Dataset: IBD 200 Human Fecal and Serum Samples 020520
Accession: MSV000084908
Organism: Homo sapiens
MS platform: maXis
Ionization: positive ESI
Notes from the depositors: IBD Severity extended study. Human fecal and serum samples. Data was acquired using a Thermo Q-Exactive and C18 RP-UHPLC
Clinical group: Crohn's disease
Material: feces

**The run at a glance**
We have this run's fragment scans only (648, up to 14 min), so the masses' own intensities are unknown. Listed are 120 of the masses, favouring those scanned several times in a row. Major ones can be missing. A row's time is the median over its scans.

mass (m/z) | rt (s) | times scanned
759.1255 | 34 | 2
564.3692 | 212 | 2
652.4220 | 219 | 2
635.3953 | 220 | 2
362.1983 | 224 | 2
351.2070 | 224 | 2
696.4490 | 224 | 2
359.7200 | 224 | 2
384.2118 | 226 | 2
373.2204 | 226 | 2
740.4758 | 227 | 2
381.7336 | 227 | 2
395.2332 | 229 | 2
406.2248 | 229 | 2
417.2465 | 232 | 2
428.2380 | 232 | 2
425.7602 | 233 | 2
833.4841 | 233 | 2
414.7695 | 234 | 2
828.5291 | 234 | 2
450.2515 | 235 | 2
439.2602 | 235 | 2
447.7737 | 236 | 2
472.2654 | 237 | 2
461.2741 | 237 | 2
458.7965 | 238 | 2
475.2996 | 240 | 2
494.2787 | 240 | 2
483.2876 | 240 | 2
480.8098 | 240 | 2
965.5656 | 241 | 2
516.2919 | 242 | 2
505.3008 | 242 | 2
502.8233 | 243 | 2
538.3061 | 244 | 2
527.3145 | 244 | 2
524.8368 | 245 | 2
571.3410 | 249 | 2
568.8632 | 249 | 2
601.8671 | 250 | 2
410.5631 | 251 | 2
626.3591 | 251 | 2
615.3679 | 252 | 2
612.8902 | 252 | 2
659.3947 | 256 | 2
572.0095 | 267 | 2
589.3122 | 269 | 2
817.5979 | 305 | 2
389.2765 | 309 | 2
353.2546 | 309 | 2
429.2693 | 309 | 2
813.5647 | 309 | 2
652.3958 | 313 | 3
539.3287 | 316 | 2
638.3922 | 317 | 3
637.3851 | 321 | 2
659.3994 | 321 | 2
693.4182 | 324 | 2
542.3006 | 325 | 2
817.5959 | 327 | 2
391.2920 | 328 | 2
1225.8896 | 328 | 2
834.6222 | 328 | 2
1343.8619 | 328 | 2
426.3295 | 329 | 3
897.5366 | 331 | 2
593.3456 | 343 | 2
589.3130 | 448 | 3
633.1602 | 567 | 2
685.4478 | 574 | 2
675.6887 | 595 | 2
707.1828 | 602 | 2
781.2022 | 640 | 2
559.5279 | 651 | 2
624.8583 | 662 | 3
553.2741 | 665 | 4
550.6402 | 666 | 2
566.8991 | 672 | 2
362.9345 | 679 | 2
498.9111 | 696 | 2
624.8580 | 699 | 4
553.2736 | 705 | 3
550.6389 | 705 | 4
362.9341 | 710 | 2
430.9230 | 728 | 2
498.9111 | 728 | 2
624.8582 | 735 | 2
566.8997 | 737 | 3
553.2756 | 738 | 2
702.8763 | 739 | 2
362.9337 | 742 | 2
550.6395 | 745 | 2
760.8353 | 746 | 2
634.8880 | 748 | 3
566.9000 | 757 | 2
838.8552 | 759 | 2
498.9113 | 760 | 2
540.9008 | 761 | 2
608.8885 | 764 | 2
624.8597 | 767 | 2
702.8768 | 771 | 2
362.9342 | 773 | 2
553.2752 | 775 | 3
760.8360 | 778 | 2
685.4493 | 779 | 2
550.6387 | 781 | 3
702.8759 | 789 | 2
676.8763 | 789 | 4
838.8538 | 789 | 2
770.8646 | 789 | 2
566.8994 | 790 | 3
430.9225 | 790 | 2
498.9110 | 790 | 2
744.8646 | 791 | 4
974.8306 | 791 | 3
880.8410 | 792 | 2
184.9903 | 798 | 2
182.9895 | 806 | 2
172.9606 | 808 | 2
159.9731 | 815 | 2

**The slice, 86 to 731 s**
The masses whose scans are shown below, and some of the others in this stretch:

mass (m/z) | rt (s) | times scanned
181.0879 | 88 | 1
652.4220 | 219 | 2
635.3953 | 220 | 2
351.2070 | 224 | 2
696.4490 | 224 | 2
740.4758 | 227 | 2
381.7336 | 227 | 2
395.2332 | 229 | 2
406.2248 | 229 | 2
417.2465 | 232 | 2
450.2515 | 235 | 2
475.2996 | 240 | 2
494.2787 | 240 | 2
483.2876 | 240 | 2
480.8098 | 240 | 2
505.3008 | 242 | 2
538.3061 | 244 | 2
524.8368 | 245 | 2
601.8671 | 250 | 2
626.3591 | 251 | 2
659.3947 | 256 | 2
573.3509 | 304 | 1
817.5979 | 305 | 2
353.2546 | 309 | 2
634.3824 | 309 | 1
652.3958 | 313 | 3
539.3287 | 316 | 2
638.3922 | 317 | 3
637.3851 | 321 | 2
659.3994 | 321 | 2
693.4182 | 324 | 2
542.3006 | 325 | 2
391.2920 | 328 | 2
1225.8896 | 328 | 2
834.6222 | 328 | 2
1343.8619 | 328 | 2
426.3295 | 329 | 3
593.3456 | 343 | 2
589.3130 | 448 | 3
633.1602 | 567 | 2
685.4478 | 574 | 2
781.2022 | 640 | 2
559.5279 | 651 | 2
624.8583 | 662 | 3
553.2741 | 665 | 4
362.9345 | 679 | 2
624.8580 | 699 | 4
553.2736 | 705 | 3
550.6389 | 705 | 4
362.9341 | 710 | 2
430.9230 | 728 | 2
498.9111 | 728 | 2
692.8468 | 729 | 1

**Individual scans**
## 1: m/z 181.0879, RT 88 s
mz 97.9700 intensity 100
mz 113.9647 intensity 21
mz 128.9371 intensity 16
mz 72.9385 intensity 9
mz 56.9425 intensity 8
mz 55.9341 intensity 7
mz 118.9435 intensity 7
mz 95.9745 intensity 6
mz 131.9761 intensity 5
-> Reads as inorganic or metal-containing ion. Confidence 0.80.

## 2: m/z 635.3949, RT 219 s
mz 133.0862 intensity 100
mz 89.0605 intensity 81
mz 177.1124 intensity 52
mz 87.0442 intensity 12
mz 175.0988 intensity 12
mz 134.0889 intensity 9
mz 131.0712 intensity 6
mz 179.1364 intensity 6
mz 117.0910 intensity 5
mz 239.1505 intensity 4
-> [M+H]+ of C28H58O15, probably HO-PEG14-OH, OCCOCCOCCOCCOCCOCCOCCOCCOCCOCCOCCOCCOCCOCCO. Confidence 0.82.
Annotated peaks: 87.0442: C4H7O2+; 89.0605: C4H9O2+; 117.0910: C6H13O2+; 239.1505: C10H23O6+
Chance of each structure for C28H58O15 [M+H]+: 0.82 HO-PEG14-OH, OCCOCCOCCOCCOCCOCCOCCOCCOCCOCCOCCOCCOCCOCCO; 0.18 something else

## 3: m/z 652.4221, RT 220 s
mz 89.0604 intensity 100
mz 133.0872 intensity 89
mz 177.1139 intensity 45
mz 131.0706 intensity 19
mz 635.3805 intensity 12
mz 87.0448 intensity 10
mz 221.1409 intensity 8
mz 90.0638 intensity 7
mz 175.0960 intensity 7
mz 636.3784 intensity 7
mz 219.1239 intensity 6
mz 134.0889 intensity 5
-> Appears at about the same time as scan 2, and the two masses fit one molecule, C28H58O15, as [M+H]+ there and [M+NH4]+ here. The ion is then C28H62NO15+.
Annotated peaks: 87.0448: C4H7O2+; 89.0604: C4H9O2+; 175.0960: C8H15O4+; 219.1239: C10H19O5+; 635.3805: C28H59O15+; 636.3784: C27H58NO15+

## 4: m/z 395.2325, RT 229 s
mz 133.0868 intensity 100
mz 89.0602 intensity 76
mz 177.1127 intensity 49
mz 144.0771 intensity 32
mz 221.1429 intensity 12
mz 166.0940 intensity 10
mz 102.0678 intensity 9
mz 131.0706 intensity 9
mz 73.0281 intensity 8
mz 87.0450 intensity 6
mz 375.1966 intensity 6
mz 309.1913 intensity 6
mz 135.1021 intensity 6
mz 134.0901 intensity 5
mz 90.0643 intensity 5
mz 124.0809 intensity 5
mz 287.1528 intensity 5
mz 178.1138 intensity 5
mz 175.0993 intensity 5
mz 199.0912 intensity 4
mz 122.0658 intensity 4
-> Reads as magnesium adduct ion (MgC18H33N3O5+). Confidence 0.52.

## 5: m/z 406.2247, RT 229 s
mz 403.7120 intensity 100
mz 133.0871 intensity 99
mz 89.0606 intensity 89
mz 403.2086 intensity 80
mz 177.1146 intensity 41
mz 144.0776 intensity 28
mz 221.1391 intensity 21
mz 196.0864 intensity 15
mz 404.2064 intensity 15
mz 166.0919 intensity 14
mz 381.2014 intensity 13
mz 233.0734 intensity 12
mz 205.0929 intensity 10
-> Ion formula probably C22H32NO6+. The call may need more than this one scan. Confidence 0.60.

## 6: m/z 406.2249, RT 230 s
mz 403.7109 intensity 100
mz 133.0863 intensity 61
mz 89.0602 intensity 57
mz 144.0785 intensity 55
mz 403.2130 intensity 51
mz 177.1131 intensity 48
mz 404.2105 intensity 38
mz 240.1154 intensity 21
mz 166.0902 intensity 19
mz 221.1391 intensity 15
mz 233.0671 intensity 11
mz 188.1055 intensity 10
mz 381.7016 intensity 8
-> Ion formula probably C22H32NO6+. The call may need more than this one scan. Confidence 0.55.
Annotated peaks: 188.1055: C12H14NO+

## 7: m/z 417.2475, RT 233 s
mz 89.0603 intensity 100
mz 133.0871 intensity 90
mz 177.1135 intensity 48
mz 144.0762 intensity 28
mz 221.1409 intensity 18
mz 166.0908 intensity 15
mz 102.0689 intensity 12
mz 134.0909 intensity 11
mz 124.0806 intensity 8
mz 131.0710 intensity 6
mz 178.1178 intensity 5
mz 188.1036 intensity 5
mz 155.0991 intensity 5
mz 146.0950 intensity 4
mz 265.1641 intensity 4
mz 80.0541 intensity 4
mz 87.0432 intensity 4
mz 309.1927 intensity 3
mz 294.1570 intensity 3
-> Reads as magnesium adduct ion (MgC13H37N4O9+). Confidence 0.59.

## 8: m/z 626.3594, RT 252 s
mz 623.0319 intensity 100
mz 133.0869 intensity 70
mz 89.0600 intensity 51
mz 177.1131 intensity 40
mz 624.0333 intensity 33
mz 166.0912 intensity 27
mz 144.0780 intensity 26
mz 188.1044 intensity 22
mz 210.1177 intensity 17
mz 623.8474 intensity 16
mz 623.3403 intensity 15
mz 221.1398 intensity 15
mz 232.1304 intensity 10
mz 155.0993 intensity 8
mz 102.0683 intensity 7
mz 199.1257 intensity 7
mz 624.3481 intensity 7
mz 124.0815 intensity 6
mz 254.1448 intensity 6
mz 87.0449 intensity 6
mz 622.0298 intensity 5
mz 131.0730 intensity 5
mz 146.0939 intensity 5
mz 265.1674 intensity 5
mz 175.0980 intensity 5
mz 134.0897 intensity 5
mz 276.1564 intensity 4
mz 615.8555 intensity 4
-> Ion formula probably C33H48N5O7+. Another ion of the same compound would help confirm this. Confidence 0.56.
Annotated peaks: 87.0449: C4H7O2+; 210.1177: C5H16N5O4+; 254.1448: C7H20N5O5+

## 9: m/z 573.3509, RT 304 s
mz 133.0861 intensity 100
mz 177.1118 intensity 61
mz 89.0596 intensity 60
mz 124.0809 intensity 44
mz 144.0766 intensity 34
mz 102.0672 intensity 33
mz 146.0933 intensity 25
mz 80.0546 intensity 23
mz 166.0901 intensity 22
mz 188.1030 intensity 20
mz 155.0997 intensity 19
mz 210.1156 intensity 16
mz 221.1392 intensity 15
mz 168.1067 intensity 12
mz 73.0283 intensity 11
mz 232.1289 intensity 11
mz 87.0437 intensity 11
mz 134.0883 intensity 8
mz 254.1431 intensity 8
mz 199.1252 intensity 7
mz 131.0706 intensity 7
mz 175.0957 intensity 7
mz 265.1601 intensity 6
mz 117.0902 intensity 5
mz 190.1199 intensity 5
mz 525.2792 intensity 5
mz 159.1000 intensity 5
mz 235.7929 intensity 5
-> Ion formula probably C26H53O13+. Confidence 0.54.
Annotated peaks: 73.0283: C3H5O2+; 87.0437: C4H7O2+; 89.0596: C4H9O2+; 117.0902: C6H13O2+; 159.1000: C8H15O3+; 175.0957: C8H15O4+; 265.1601: C19H21O+

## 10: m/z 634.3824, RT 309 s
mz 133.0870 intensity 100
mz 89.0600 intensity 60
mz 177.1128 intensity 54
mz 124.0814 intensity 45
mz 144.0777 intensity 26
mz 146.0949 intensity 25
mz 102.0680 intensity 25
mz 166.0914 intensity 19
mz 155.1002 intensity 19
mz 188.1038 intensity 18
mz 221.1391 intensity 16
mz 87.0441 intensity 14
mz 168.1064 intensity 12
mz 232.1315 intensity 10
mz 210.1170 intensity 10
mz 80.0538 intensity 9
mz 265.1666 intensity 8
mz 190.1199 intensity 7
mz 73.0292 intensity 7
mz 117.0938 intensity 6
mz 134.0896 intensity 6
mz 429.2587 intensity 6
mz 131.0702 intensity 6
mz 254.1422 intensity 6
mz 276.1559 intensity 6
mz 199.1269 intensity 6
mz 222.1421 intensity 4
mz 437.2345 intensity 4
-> Ion formula probably C31H56NO12+. The call may need more than this one scan. Confidence 0.54.
Annotated peaks: 73.0292: C3H5O2+; 87.0441: C4H7O2+; 89.0600: C4H9O2+; 232.1315: C14H18NO2+; 437.2345: C20H37O10+

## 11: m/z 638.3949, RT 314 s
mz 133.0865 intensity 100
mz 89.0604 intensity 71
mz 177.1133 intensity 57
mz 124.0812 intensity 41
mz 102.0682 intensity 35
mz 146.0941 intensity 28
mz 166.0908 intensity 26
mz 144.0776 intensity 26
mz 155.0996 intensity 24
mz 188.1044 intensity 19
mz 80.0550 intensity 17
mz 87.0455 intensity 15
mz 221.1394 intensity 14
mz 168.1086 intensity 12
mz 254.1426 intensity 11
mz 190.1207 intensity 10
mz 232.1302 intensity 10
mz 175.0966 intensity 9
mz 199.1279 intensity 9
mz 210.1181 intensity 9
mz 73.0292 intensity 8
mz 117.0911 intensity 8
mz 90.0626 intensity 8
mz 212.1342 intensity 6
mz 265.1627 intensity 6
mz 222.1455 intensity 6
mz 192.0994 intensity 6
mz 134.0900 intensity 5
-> Ion formula probably C27H60NO15+. This scan alone may not settle the call. Confidence 0.69.
Annotated peaks: 73.0292: C3H5O2+; 87.0455: C4H7O2+; 89.0604: C4H9O2+; 117.0911: C6H13O2+; 175.0966: C8H15O4+; 190.1207: C12H16NO+; 265.1627: C12H25O6+
Chance of each structure for C27H56O15 [M+NH4]+: 0.07 OCCOCCOCCOCCOCCOCCOCC(O)COCCOCCOCCOCCOCCOCCO (in silico); 0.03 COC(O)COCCOCCOCCOCCOCCOCCOCCOCCOCCOCCOCCOCCO; 0.90 something else

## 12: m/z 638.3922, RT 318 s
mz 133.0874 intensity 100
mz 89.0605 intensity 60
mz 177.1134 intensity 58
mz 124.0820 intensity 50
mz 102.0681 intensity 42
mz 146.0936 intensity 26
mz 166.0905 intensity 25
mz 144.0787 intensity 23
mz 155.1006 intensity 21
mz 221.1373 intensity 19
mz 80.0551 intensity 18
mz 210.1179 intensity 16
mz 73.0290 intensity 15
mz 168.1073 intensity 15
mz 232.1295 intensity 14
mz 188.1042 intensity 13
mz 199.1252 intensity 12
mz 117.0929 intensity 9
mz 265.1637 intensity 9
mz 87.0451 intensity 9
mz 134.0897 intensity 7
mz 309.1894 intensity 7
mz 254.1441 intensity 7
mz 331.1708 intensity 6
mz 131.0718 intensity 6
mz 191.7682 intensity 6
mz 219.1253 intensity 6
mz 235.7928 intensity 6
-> Ion formula probably C27H60NO15+. This scan alone may not settle the call. Confidence 0.69.
Annotated peaks: 73.0290: C3H5O2+; 87.0451: C4H7O2+; 89.0605: C4H9O2+; 265.1637: C12H25O6+; 309.1894: C14H29O7+; 331.1708: C23H23O2+
Chance of each structure for C27H56O15 [M+NH4]+: 0.07 OCCOCCOCCOCCOCCOCCOCC(O)COCCOCCOCCOCCOCCOCCO (in silico); 0.03 COC(O)COCCOCCOCCOCCOCCOCCOCCOCCOCCOCCOCCOCCO; 0.90 something else

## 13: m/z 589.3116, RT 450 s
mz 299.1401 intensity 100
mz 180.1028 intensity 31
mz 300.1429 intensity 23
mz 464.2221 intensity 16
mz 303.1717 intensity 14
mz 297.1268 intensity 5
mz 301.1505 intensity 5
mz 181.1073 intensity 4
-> [M+H]+ of C33H40N4O6; a weak lead is C=CC1=C(C)C(Cc2[nH]c(Cc3[nH]c(C=C4NC(=O)C(C)=C4CC)c(C)c3CCC(=O)O)c(CCC(=O)O)c2C)NC1=O or something close to it. Confidence 0.51.
Annotated peaks: 180.1028: C10H14NO2+; 297.1268: C22H17O+; 301.1505: C12H21N4O5+

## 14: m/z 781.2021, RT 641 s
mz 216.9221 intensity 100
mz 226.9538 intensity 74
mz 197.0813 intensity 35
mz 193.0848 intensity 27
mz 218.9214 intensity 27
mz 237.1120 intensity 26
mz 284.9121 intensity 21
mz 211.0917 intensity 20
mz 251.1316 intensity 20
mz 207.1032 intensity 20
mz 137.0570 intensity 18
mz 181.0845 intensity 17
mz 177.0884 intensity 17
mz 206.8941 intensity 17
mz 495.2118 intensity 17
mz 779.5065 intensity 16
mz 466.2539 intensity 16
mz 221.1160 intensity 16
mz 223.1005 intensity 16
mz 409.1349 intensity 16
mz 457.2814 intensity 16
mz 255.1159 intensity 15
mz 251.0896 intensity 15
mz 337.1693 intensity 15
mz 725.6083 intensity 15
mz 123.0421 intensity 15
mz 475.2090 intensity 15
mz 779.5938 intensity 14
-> Reads as siloxane background ion. This scan alone may not settle the call. Confidence 0.88.

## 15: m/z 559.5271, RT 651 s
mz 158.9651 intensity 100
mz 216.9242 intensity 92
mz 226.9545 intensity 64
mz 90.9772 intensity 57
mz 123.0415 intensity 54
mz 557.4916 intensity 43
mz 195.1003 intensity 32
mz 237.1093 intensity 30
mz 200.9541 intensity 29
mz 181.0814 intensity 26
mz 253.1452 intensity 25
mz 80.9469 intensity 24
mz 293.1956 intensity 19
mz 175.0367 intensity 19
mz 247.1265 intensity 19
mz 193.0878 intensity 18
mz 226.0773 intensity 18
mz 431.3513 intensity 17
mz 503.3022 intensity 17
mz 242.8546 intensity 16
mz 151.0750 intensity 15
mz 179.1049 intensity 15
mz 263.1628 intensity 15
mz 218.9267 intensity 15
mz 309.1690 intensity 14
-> Reads as inorganic or metal-containing ion. This scan alone may not settle the call. Confidence 0.65.

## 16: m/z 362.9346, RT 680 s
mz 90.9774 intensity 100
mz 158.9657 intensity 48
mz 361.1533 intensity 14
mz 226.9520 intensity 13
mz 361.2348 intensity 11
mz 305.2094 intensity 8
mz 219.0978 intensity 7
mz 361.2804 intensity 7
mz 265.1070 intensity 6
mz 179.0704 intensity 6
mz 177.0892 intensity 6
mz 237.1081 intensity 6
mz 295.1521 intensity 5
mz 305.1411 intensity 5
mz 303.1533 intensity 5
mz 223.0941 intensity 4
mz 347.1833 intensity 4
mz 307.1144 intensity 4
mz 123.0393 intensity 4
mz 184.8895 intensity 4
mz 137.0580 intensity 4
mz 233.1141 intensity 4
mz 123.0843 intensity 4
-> Reads as inorganic or metal-containing ion. Confidence 0.80.

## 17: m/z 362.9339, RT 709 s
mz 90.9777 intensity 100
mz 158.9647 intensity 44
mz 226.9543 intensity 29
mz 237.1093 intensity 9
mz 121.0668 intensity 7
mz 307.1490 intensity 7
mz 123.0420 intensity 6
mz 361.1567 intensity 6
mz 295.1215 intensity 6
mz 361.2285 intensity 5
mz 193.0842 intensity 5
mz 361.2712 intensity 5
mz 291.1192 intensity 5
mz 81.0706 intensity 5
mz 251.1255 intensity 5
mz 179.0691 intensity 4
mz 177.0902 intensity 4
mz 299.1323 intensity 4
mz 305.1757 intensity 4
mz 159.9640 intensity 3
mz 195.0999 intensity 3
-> Reads as inorganic or metal-containing ion. Confidence 0.80.

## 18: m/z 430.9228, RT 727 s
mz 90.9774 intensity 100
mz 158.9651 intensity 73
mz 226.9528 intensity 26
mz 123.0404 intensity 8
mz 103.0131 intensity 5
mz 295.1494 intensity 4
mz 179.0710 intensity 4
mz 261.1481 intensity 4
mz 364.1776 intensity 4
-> Reads as inorganic or metal-containing ion. Confidence 0.80.

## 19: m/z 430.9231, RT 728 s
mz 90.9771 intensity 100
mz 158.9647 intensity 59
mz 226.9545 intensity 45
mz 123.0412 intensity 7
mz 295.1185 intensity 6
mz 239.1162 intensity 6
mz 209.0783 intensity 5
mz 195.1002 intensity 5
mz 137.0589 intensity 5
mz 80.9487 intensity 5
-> Reads as inorganic or metal-containing ion. Confidence 0.80.

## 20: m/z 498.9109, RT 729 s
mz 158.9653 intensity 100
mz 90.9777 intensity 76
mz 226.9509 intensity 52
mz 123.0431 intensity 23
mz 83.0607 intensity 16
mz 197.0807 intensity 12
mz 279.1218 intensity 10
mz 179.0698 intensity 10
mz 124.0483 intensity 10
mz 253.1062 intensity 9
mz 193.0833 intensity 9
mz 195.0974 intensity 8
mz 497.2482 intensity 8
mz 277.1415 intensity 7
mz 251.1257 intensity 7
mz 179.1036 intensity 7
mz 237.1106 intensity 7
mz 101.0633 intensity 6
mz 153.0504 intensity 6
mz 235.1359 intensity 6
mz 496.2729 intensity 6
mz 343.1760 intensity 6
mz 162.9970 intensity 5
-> Reads as inorganic or metal-containing ion. Confidence 0.80.

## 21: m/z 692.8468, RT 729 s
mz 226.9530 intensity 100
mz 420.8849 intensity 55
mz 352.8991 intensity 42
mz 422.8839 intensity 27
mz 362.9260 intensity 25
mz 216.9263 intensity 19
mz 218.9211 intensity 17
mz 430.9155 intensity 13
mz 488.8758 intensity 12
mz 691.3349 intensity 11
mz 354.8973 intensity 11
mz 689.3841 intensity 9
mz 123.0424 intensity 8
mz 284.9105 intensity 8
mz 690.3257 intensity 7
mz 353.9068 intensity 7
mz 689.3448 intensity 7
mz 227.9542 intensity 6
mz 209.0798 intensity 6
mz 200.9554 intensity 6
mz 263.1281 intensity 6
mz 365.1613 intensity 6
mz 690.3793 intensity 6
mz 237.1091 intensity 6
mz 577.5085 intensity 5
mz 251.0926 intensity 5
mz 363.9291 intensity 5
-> Reads as inorganic or metal-containing ion. Confidence 0.80.

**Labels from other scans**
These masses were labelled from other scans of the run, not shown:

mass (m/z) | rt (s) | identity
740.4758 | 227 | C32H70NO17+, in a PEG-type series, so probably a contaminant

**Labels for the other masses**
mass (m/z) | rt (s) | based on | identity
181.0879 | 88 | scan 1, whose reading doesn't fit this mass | no label
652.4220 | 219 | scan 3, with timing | probably [M+NH4]+ of the molecule that gives 635.3953 (likely HO-PEG14-OH), usually a lab contaminant
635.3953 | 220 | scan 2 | likely HO-PEG14-OH, C28H58O15 [M+H]+, usually a lab contaminant
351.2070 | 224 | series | probably a PEG-type polymer or detergent, one of a series 44.026 Da apart in neutral mass
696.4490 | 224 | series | probably a PEG-type polymer or detergent, one of a series 44.026 Da apart in neutral mass
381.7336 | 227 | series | probably a PEG-type polymer or detergent, one of a series 44.026 Da apart in neutral mass
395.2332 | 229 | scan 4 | probably a magnesium adduct ion, in a PEG-type series, so probably a contaminant
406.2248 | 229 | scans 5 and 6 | tentatively C22H32NO6+, in a PEG-type series, so probably a contaminant
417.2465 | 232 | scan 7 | probably a magnesium adduct ion, in a PEG-type series, so probably a contaminant
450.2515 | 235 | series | probably a PEG-type polymer or detergent, one of a series 44.026 Da apart in neutral mass
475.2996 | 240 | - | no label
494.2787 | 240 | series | probably a PEG-type polymer or detergent, one of a series 44.026 Da apart in neutral mass
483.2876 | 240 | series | probably a PEG-type polymer or detergent, one of a series 44.026 Da apart in neutral mass
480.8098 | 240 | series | probably a PEG-type polymer or detergent, one of a series 44.026 Da apart in neutral mass
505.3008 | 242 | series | probably a PEG-type polymer or detergent, one of a series 44.026 Da apart in neutral mass
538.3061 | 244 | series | probably a PEG-type polymer or detergent, one of a series 44.026 Da apart in neutral mass
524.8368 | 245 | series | probably a PEG-type polymer or detergent, one of a series 44.026 Da apart in neutral mass
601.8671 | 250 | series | probably a PEG-type polymer or detergent, one of a series 44.026 Da apart in neutral mass
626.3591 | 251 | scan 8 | tentatively C33H48N5O7+
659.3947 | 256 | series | probably a PEG-type polymer or detergent, one of a series 44.026 Da apart in neutral mass
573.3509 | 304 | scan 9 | tentatively C26H53O13+
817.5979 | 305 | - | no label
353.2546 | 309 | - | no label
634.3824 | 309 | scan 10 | tentatively C31H56NO12+
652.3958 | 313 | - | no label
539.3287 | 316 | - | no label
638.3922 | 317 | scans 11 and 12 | tentatively C27H60NO15+
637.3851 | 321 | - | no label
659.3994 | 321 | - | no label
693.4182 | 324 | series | probably a PEG-type polymer or detergent, one of a series 44.026 Da apart in neutral mass
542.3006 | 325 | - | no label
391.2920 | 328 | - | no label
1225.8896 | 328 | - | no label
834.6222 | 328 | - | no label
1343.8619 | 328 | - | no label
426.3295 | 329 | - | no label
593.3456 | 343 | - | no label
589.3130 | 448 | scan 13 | tentatively C=CC1=C(C)C(Cc2[nH]c(Cc3[nH]c(C=C4NC(=O)C(C)=C4CC)c(C)c3CCC(=O)O)c(CCC(=O)O)c2C)NC1=O or an isomer, C33H40N4O6 [M+H]+
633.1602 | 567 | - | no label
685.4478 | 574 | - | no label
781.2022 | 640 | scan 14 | probably a siloxane background ion
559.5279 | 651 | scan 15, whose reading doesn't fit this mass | no label
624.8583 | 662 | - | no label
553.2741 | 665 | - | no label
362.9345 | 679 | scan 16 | probably an inorganic or metal-containing ion
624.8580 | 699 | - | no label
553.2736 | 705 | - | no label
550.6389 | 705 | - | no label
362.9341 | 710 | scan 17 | probably an inorganic or metal-containing ion
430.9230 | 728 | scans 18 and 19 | probably an inorganic or metal-containing ion
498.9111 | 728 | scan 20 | probably an inorganic or metal-containing ion
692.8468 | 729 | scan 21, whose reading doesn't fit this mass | no label

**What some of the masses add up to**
- At 220 s, 2 masses probably come from one molecule, likely HO-PEG14-OH (C28H58O15), usually a lab contaminant: 635.3953 [M+H]+ and 652.4220 [M+NH4]+.